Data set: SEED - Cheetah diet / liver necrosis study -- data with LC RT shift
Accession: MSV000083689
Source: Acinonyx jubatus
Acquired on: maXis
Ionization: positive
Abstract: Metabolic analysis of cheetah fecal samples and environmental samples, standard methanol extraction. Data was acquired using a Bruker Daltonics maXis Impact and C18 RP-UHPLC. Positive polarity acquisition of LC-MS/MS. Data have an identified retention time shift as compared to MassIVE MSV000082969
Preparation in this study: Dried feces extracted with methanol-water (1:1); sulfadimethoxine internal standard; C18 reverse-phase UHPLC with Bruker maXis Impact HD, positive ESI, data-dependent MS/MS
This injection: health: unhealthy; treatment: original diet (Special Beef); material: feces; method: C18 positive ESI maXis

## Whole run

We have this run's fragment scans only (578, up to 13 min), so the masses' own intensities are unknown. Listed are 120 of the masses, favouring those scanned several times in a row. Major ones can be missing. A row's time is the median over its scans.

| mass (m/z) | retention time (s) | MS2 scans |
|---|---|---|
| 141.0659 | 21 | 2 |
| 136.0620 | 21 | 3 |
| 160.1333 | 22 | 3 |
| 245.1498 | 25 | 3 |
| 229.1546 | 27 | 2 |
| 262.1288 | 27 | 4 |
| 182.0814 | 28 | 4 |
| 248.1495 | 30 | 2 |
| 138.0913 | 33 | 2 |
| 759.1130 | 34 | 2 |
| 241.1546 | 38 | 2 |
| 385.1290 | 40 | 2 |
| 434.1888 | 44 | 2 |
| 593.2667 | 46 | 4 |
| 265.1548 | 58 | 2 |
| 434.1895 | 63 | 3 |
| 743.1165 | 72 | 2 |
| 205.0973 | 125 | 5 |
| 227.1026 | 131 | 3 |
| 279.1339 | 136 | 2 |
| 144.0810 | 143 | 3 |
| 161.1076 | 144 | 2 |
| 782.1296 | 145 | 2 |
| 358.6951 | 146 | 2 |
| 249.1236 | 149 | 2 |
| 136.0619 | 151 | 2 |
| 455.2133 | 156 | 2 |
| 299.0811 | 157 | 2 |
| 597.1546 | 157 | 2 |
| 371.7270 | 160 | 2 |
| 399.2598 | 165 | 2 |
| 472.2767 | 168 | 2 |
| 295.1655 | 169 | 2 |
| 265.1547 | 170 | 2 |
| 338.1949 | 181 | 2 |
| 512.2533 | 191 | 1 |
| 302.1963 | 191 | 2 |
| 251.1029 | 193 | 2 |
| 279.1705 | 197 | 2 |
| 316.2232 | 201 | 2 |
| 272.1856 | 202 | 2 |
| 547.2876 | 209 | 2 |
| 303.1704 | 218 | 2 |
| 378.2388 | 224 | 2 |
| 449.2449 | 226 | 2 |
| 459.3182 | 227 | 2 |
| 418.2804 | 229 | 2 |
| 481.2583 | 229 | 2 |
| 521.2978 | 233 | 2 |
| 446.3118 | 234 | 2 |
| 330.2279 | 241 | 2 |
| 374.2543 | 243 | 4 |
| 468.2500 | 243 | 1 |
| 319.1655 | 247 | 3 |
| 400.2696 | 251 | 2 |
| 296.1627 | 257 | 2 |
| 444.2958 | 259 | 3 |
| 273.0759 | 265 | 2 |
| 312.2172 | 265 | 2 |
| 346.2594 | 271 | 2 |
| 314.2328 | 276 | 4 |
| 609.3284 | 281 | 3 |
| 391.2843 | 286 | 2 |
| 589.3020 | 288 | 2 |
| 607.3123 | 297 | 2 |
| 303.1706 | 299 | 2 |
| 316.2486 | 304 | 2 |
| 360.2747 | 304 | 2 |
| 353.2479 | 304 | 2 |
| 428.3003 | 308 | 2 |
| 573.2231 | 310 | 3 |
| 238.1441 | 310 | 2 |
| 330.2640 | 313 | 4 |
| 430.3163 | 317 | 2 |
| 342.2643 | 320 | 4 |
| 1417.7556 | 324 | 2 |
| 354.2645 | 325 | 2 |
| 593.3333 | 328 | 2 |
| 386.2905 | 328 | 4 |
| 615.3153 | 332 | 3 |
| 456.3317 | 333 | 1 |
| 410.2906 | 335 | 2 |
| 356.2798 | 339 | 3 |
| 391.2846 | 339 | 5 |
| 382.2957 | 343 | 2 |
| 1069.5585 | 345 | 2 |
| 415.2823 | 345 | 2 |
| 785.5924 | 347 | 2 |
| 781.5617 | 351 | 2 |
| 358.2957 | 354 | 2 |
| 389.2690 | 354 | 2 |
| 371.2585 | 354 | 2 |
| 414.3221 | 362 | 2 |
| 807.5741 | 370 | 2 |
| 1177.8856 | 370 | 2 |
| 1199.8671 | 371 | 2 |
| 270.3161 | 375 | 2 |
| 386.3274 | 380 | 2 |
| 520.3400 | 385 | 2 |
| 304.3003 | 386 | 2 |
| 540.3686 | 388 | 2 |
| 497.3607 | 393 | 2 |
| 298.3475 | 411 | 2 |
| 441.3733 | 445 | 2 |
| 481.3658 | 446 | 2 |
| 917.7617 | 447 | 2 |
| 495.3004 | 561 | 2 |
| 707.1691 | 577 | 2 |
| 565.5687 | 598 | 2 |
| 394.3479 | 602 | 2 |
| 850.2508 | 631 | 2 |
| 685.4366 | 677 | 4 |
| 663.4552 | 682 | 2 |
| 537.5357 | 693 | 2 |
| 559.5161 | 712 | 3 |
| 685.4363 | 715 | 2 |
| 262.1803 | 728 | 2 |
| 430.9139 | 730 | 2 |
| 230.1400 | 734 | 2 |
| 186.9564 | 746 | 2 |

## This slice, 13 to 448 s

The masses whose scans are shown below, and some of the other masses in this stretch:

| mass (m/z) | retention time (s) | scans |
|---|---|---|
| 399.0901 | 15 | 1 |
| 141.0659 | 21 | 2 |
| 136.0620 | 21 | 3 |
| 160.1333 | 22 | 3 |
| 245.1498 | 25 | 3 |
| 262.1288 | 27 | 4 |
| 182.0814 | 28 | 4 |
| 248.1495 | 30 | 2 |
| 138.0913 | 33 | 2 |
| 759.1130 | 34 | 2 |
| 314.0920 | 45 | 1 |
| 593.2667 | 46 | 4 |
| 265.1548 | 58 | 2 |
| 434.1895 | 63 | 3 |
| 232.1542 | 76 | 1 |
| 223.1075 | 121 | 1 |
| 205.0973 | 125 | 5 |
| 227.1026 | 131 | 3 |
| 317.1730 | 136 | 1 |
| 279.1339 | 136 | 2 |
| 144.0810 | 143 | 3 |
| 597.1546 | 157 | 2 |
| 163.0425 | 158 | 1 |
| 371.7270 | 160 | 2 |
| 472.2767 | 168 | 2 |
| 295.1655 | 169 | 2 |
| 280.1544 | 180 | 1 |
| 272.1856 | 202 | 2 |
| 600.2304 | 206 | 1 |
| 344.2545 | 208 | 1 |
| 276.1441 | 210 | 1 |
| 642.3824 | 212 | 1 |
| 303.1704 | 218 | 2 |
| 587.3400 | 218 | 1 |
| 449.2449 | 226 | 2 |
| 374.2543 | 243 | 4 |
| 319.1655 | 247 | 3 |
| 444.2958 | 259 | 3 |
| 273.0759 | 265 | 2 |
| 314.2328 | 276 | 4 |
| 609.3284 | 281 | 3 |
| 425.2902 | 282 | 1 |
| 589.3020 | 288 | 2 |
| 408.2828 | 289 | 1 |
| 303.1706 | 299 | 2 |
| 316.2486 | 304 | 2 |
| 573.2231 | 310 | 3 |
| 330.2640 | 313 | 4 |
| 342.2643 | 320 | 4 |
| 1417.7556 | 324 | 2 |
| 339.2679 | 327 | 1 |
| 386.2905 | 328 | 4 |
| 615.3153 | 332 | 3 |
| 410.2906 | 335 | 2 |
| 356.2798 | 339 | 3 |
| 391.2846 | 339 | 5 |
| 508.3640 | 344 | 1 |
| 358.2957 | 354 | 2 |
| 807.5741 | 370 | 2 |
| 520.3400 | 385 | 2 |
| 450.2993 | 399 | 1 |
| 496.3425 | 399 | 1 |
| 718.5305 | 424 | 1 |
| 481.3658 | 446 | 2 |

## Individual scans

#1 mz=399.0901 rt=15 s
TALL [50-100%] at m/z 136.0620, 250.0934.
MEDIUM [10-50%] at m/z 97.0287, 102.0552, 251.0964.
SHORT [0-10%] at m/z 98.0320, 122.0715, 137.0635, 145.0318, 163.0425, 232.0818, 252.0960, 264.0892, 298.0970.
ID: Low-mass fragments fit 136.0620 C5H6N5+, 102.0552 C4H8NO2+, 97.0287 C5H5O2+. Possible markers: 136.0620 (protonated adenine). Formula candidates: C13H15N6O9+ 0.16. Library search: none.

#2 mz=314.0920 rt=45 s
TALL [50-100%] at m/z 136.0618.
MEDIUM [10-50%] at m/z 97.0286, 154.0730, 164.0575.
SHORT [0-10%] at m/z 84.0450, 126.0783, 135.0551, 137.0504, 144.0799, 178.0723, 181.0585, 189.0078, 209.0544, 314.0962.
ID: Likely formula C11H15N5O4S ([M+H]+, ion C11H16N5O4S+). Estimated probability 0.86.
Assigned peaks: 178.0723 C7H8N5O+; 164.0575 C6H6N5O+; 154.0730 C5H8N5O+; 136.0618 C5H6N5+; 135.0551 C7H7N2O+; 97.0286 C5H5O2+; 84.0450 C4H6NO+

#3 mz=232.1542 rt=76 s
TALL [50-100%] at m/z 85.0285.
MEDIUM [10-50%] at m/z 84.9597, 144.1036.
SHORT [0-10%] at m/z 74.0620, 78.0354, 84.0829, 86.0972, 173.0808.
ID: CAR 4:0, C11H21NO4, [M+H]+; acylcarnitine by its class-specific fragments.
Assigned peaks: 173.0808 C8H13O4+ (C3H9N lost); 86.0972 C5H12N+; 85.0285 C4H5O2+

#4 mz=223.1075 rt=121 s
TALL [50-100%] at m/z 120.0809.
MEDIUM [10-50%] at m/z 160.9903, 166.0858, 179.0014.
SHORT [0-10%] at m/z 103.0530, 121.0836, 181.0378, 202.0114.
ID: Tentatively Glycyl-phenylalanine, NCC(=O)NC(Cc1ccccc1)C(=O)O or a related isomer (C11H14N2O3, [M+H]+). Estimated probability 0.53.
Ranked candidates for C11H14N2O3 [M+H]+: Glycyl-phenylalanine, NCC(=O)NC(Cc1ccccc1)C(=O)O: 48%; 2-(methylcarbamoylamino)-3-phenylpropanoic acid, CNC(=O)NC(Cc1ccccc1)C(=O)O: 4%; something else: 48%
Assigned peaks: 166.0858 C9H12NO2+ (C2H3NO lost); 120.0809 C8H10N+

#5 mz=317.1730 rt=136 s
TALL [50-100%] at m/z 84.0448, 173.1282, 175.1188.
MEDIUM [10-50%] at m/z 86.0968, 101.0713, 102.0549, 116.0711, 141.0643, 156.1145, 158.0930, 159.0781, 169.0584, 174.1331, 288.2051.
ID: Low-mass fragments fit 158.0930 C6H12N3O2+, 116.0711 C5H10NO2+, 102.0549 C4H8NO2+, 101.0713 C4H9N2O+, 86.0968 C5H12N+, 84.0448 C4H6NO+. Possible markers: 86.0968 (leucine or isoleucine immonium), 84.0448 (glutamate or glutamine fragment). Formula: undetermined. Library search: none.

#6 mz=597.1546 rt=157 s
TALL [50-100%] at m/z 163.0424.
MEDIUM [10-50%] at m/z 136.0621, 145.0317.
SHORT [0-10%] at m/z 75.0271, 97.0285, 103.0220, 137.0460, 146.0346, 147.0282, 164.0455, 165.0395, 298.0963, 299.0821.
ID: The ion is C22H29N8O8S2+. Estimated probability 0.93.
Assigned peaks: 298.0963 C10H20NO7S+; 165.0395 C5H9O6+; 163.0424 C6H11O3S+; 145.0317 C6H9O2S+; 136.0621 C5H6N5+; 97.0285 C5H5O2+

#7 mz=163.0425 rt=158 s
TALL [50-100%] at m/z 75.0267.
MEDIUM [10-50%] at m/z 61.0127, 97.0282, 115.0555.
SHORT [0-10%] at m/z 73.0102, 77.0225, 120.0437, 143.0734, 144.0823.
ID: Best ion formula, uncertain: C6H11O3S+. This spectrum alone may not be enough to confirm it. Estimated probability 0.84.
Ranked candidates for C6H10O3S [M+H]+: 5-methylsulfanyl-3-oxopentanoic acid, CSCCC(=O)CC(=O)O: 35%; 1,2-dihydroxy-5-(methylthio)pent-1-en-3-one, CSCCC(=O)C(O)=CO: 6%; something else: 59%
Assigned peaks: 97.0282 C5H5O2+; 77.0225 C2H5O3+ (C4H6S lost); 75.0267 C3H7S+ (C3H4O3 lost); 73.0102 C3H5S+ (C3H6O3 lost)

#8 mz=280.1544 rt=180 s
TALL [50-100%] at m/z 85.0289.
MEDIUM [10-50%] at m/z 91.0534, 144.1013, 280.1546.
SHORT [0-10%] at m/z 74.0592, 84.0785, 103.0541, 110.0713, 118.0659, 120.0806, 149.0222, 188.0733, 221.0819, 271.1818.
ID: The ion is C15H22NO4+. Estimated probability 0.99.
Assigned peaks: 280.1546 precursor; 221.0819 C12H13O4+ (C3H9N lost); 144.1013 C7H14NO2+; 120.0806 C8H10N+; 118.0659 C8H8N+; 103.0541 C8H7+; 85.0289 C4H5O2+

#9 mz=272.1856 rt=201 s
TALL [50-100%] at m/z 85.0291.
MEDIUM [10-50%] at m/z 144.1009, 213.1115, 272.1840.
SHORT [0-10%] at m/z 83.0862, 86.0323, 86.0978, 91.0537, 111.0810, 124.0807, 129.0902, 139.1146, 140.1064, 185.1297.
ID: Fragments are those of a acylcarnitine. Mass fits CAR 7:1, C14H25NO4, as [M+H]+.
Assigned peaks: 272.1840 precursor; 85.0291 C4H5O2+; 83.0862 C6H11+

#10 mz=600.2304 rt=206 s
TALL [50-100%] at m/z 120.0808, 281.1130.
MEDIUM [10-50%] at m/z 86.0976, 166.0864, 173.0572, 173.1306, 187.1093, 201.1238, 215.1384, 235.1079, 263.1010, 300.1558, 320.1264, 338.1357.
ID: Likely formula C28H33N5O10 ([M+H]+, ion C28H34N5O10+). Estimated probability 0.99.
Ranked candidates for C28H33N5O10 [M+H]+: NC(Cc1ccccc1)C(=O)NC(CC(=O)O)C(=O)NCC(=O)NC(CC(=O)O)C(=O)NC(Cc1ccccc1)C(=O)O (in silico): 23%; something else: 77%
Assigned peaks: 338.1357 C15H20N3O6+; 300.1558 C13H22N3O5+; 281.1130 C13H17N2O5+; 235.1079 C12H15N2O3+; 201.1238 C9H17N2O3+; 166.0864 C9H12NO2+; 120.0808 C8H10N+; 86.0976 C5H12N+

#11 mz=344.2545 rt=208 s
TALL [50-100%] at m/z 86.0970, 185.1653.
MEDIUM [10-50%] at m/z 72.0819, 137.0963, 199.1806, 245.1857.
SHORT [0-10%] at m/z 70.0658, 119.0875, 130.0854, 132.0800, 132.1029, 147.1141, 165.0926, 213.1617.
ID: Likely formula C17H33N3O4 ([M+H]+, ion C17H34N3O4+). Estimated probability 0.95.
Assigned peaks: 245.1857 C12H25N2O3+ (C5H9NO lost); 199.1806 C11H23N2O+; 185.1653 C10H21N2O+; 147.1141 C6H15N2O2+; 137.0963 C9H13O+; 132.1029 C6H14NO2+; 86.0970 C5H12N+; 72.0819 C4H10N+; 70.0658 C4H8N+

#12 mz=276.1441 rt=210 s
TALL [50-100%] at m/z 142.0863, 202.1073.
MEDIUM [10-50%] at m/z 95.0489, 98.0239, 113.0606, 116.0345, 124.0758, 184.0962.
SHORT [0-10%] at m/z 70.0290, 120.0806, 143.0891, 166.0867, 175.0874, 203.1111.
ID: Likely formula C12H21NO6 ([M+H]+, ion C12H22NO6+). Estimated probability 0.97.
Ranked candidates for C12H21NO6 [M+H]+: CCC(=O)OCC(C)(C)C(O)C(=O)NCCC(=O)O (in silico): 20%; CCC(=O)OC(=O)CCNC(=O)C(O)C(C)(C)CO: 5%; something else: 75%
Assigned peaks: 202.1073 C9H16NO4+ (C3H6O2 lost); 166.0867 C9H12NO2+; 142.0863 C7H12NO2+; 124.0758 C7H10NO+; 120.0806 C8H10N+; 116.0345 C4H6NO3+; 113.0606 C6H9O2+; 98.0239 C4H4NO2+; 95.0489 C6H7O+; 70.0290 C3H4NO+

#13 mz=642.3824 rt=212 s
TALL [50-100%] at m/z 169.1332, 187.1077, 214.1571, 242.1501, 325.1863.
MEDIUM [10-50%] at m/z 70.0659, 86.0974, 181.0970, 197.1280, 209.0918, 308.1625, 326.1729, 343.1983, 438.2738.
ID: Likely formula C29H51N7O9 ([M+H]+, ion C29H52N7O9+). Estimated probability 0.92.
Assigned peaks: 438.2738 C23H38N2O6+•; 343.1983 C15H27N4O5+; 326.1729 C16H20N7O+; 325.1863 C14H29O8+; 308.1625 C16H18N7+; 242.1501 C11H20N3O3+; 209.0918 C10H13N2O3+; 197.1280 C10H17N2O2+; 187.1077 C8H15N2O3+; 181.0970 C9H13N2O2+; 169.1332 C9H17N2O+; 86.0974 C5H12N+; 70.0659 C4H8N+

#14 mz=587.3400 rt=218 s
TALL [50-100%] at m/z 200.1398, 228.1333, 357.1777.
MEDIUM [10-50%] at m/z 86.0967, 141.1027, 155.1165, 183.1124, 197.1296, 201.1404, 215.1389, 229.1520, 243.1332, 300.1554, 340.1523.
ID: Likely formula C26H46N6O9 ([M+H]+, ion C26H47N6O9+). Estimated probability 0.96.
Assigned peaks: 357.1777 C15H25N4O6+; 340.1523 C17H24O7+•; 300.1554 C13H22N3O5+; 243.1332 C9H17N5O3+•; 228.1333 C8H16N6O2+•; 215.1389 C10H19N2O3+; 200.1398 C9H18N3O2+; 197.1296 C10H17N2O2+; 183.1124 C9H15N2O2+; 141.1027 C7H13N2O+; 86.0967 C5H12N+

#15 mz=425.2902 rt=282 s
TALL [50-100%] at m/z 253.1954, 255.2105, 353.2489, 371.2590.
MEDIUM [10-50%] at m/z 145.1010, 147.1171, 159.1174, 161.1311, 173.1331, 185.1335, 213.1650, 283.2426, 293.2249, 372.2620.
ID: Likely formula C24H40O6 ([M+H]+, ion C24H41O6+). Estimated probability 0.91. Class: Steroids and steroid derivatives.
Assigned peaks: 371.2590 C24H35O3+ (3 H2O lost); 353.2489 C24H33O2+; 283.2426 C21H31+; 213.1650 C16H21+; 185.1335 C14H17+; 173.1331 C13H17+; 159.1174 C12H15+; 147.1171 C11H15+; 145.1010 C11H13+

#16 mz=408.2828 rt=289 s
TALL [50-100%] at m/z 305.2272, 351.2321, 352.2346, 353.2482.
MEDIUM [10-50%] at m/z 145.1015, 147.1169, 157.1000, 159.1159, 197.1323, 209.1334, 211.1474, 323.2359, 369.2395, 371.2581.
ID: The ion is C24H39O5+. What was isolated is the M+1 isotope of that ion.

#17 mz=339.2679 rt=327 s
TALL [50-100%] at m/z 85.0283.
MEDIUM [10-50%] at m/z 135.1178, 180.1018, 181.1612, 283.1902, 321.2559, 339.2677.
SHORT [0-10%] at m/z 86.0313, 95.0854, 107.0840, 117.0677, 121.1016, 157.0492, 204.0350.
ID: Best ion formula, uncertain: C24H35O+. May be an in-source fragment. Some main peaks are unassigned, so the spectrum may be mixed.

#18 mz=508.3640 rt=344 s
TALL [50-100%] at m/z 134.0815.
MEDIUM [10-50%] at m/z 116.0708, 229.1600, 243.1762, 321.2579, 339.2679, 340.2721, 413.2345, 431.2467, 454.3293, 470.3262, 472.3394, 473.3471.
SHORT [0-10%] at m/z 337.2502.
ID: Likely formula C29H49NO6 ([M+H]+, ion C29H50NO6+).

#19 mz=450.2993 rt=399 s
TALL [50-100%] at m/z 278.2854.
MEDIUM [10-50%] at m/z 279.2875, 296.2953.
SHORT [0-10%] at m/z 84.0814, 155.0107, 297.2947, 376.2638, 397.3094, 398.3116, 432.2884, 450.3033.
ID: Best ion formula, uncertain: C22H45NO6P+. Estimated probability 0.77. Class: Glycerophospholipids.
Assigned peaks: 450.3033 precursor; 432.2884 C22H43NO5P+ (H2O lost); 296.2953 C19H38NO+; 278.2854 C19H36N+; 155.0107 C3H8O5P+; 84.0814 C5H10N+

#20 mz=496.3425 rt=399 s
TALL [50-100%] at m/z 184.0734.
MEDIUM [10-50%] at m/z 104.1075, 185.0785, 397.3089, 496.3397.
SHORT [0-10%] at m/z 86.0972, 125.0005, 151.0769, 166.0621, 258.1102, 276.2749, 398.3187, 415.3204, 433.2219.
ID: The ion is C24H51NO7P+. Estimated probability 0.99.
Assigned peaks: 496.3397 precursor; 397.3089 C20H46O5P+ (C4H5NO2 lost); 258.1102 C8H21NO6P+; 184.0734 C5H15NO4P+; 125.0005 C2H6O4P+; 104.1075 C5H14NO+; 86.0972 C5H12N+

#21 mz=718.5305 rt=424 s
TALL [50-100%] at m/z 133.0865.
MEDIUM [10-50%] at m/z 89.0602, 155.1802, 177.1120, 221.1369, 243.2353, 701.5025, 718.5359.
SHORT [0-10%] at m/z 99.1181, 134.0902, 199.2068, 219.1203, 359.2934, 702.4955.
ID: Low-mass fragments fit 155.1802 C11H23+, 133.0865 C6H13O3+, 89.0602 C4H9O2+. Possible markers: 133.0865 (polyethylene glycol unit), 89.0602 (polyethylene glycol unit). Formula: undetermined. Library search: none.

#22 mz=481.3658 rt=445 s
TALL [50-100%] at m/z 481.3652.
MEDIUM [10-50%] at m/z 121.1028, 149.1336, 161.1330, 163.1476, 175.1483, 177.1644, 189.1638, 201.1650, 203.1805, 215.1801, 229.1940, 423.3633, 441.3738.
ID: The ion is C30H50NaO3+. Estimated probability 0.97.
Assigned peaks: 481.3652 precursor; 441.3738 C30H49O2+ (HNaO lost); 423.3633 C30H47O+; 215.1801 C16H23+; 203.1805 C15H23+; 201.1650 C15H21+; 189.1638 C14H21+; 177.1644 C13H21+; 175.1483 C13H19+; 163.1476 C12H19+; 161.1330 C12H17+; 149.1336 C11H17+

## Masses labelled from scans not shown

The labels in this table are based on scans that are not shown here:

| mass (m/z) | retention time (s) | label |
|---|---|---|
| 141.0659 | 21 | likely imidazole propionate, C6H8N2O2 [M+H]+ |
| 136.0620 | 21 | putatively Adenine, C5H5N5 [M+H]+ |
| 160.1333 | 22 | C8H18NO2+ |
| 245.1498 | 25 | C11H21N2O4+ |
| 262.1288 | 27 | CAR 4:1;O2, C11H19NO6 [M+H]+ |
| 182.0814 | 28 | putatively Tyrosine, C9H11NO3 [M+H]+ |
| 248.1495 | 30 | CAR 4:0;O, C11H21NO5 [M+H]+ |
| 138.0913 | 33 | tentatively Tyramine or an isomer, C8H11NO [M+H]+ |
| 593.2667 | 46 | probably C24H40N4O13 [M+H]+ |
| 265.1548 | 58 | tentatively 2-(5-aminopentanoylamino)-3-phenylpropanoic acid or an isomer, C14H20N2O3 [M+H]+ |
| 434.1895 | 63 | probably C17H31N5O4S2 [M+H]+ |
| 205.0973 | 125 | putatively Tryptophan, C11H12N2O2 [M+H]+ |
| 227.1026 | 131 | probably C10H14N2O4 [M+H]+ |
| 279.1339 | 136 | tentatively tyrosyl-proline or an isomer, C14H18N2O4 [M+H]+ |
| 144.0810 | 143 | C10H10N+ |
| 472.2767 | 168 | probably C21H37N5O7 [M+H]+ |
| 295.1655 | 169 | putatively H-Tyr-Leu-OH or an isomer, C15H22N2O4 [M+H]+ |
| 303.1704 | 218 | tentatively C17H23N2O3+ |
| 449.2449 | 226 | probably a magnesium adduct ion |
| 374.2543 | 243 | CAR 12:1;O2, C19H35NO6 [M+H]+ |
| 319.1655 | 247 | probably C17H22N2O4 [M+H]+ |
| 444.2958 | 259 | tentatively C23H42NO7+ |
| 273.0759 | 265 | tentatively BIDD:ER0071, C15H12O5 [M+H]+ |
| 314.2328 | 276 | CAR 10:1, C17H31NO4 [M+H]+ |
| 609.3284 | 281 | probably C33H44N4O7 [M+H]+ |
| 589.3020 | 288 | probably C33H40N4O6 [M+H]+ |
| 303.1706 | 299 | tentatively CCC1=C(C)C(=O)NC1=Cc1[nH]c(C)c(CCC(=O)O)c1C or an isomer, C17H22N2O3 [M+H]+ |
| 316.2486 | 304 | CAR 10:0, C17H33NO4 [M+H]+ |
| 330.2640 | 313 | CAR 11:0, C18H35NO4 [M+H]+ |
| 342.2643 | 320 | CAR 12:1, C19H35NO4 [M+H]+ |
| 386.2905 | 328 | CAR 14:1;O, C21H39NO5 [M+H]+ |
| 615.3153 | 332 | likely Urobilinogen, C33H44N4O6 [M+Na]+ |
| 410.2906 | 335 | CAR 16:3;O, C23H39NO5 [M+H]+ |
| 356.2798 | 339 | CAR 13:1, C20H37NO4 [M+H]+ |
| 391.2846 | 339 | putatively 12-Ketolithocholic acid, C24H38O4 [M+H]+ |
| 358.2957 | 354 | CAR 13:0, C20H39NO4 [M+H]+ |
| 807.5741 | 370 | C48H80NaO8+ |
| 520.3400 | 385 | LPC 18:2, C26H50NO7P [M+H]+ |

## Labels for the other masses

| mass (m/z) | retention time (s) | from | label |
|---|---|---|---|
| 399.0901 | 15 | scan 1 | unknown |
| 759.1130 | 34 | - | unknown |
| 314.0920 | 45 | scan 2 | probably C11H15N5O4S [M+H]+ |
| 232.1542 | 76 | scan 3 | CAR 4:0, C11H21NO4 [M+H]+ |
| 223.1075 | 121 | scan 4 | tentatively Glycyl-phenylalanine or an isomer, C11H14N2O3 [M+H]+ |
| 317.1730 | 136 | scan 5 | unknown |
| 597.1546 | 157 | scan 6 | C22H29N8O8S2+ |
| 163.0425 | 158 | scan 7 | tentatively C6H11O3S+ |
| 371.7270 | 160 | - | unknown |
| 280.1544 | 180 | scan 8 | C15H22NO4+ |
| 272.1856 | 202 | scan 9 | CAR 7:1, C14H25NO4 [M+H]+ |
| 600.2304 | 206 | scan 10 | probably C28H33N5O10 [M+H]+ |
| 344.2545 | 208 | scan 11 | probably C17H33N3O4 [M+H]+ |
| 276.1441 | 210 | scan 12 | probably C12H21NO6 [M+H]+ |
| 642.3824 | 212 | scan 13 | probably C29H51N7O9 [M+H]+ |
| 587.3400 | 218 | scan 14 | probably C26H46N6O9 [M+H]+ |
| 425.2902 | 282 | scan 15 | probably C24H40O6 [M+H]+ |
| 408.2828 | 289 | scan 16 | perhaps an isotope peak of C24H39O5+ |
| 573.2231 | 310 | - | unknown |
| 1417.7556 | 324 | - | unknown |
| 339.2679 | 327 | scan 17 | tentatively C24H35O+ (the spectrum may be mixed) |
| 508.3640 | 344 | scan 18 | probably C29H49NO6 [M+H]+ |
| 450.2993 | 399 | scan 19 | tentatively C22H45NO6P+ |
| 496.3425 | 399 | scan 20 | C24H51NO7P+ |
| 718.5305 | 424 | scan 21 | unknown |
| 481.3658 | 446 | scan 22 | C30H50NaO3+ |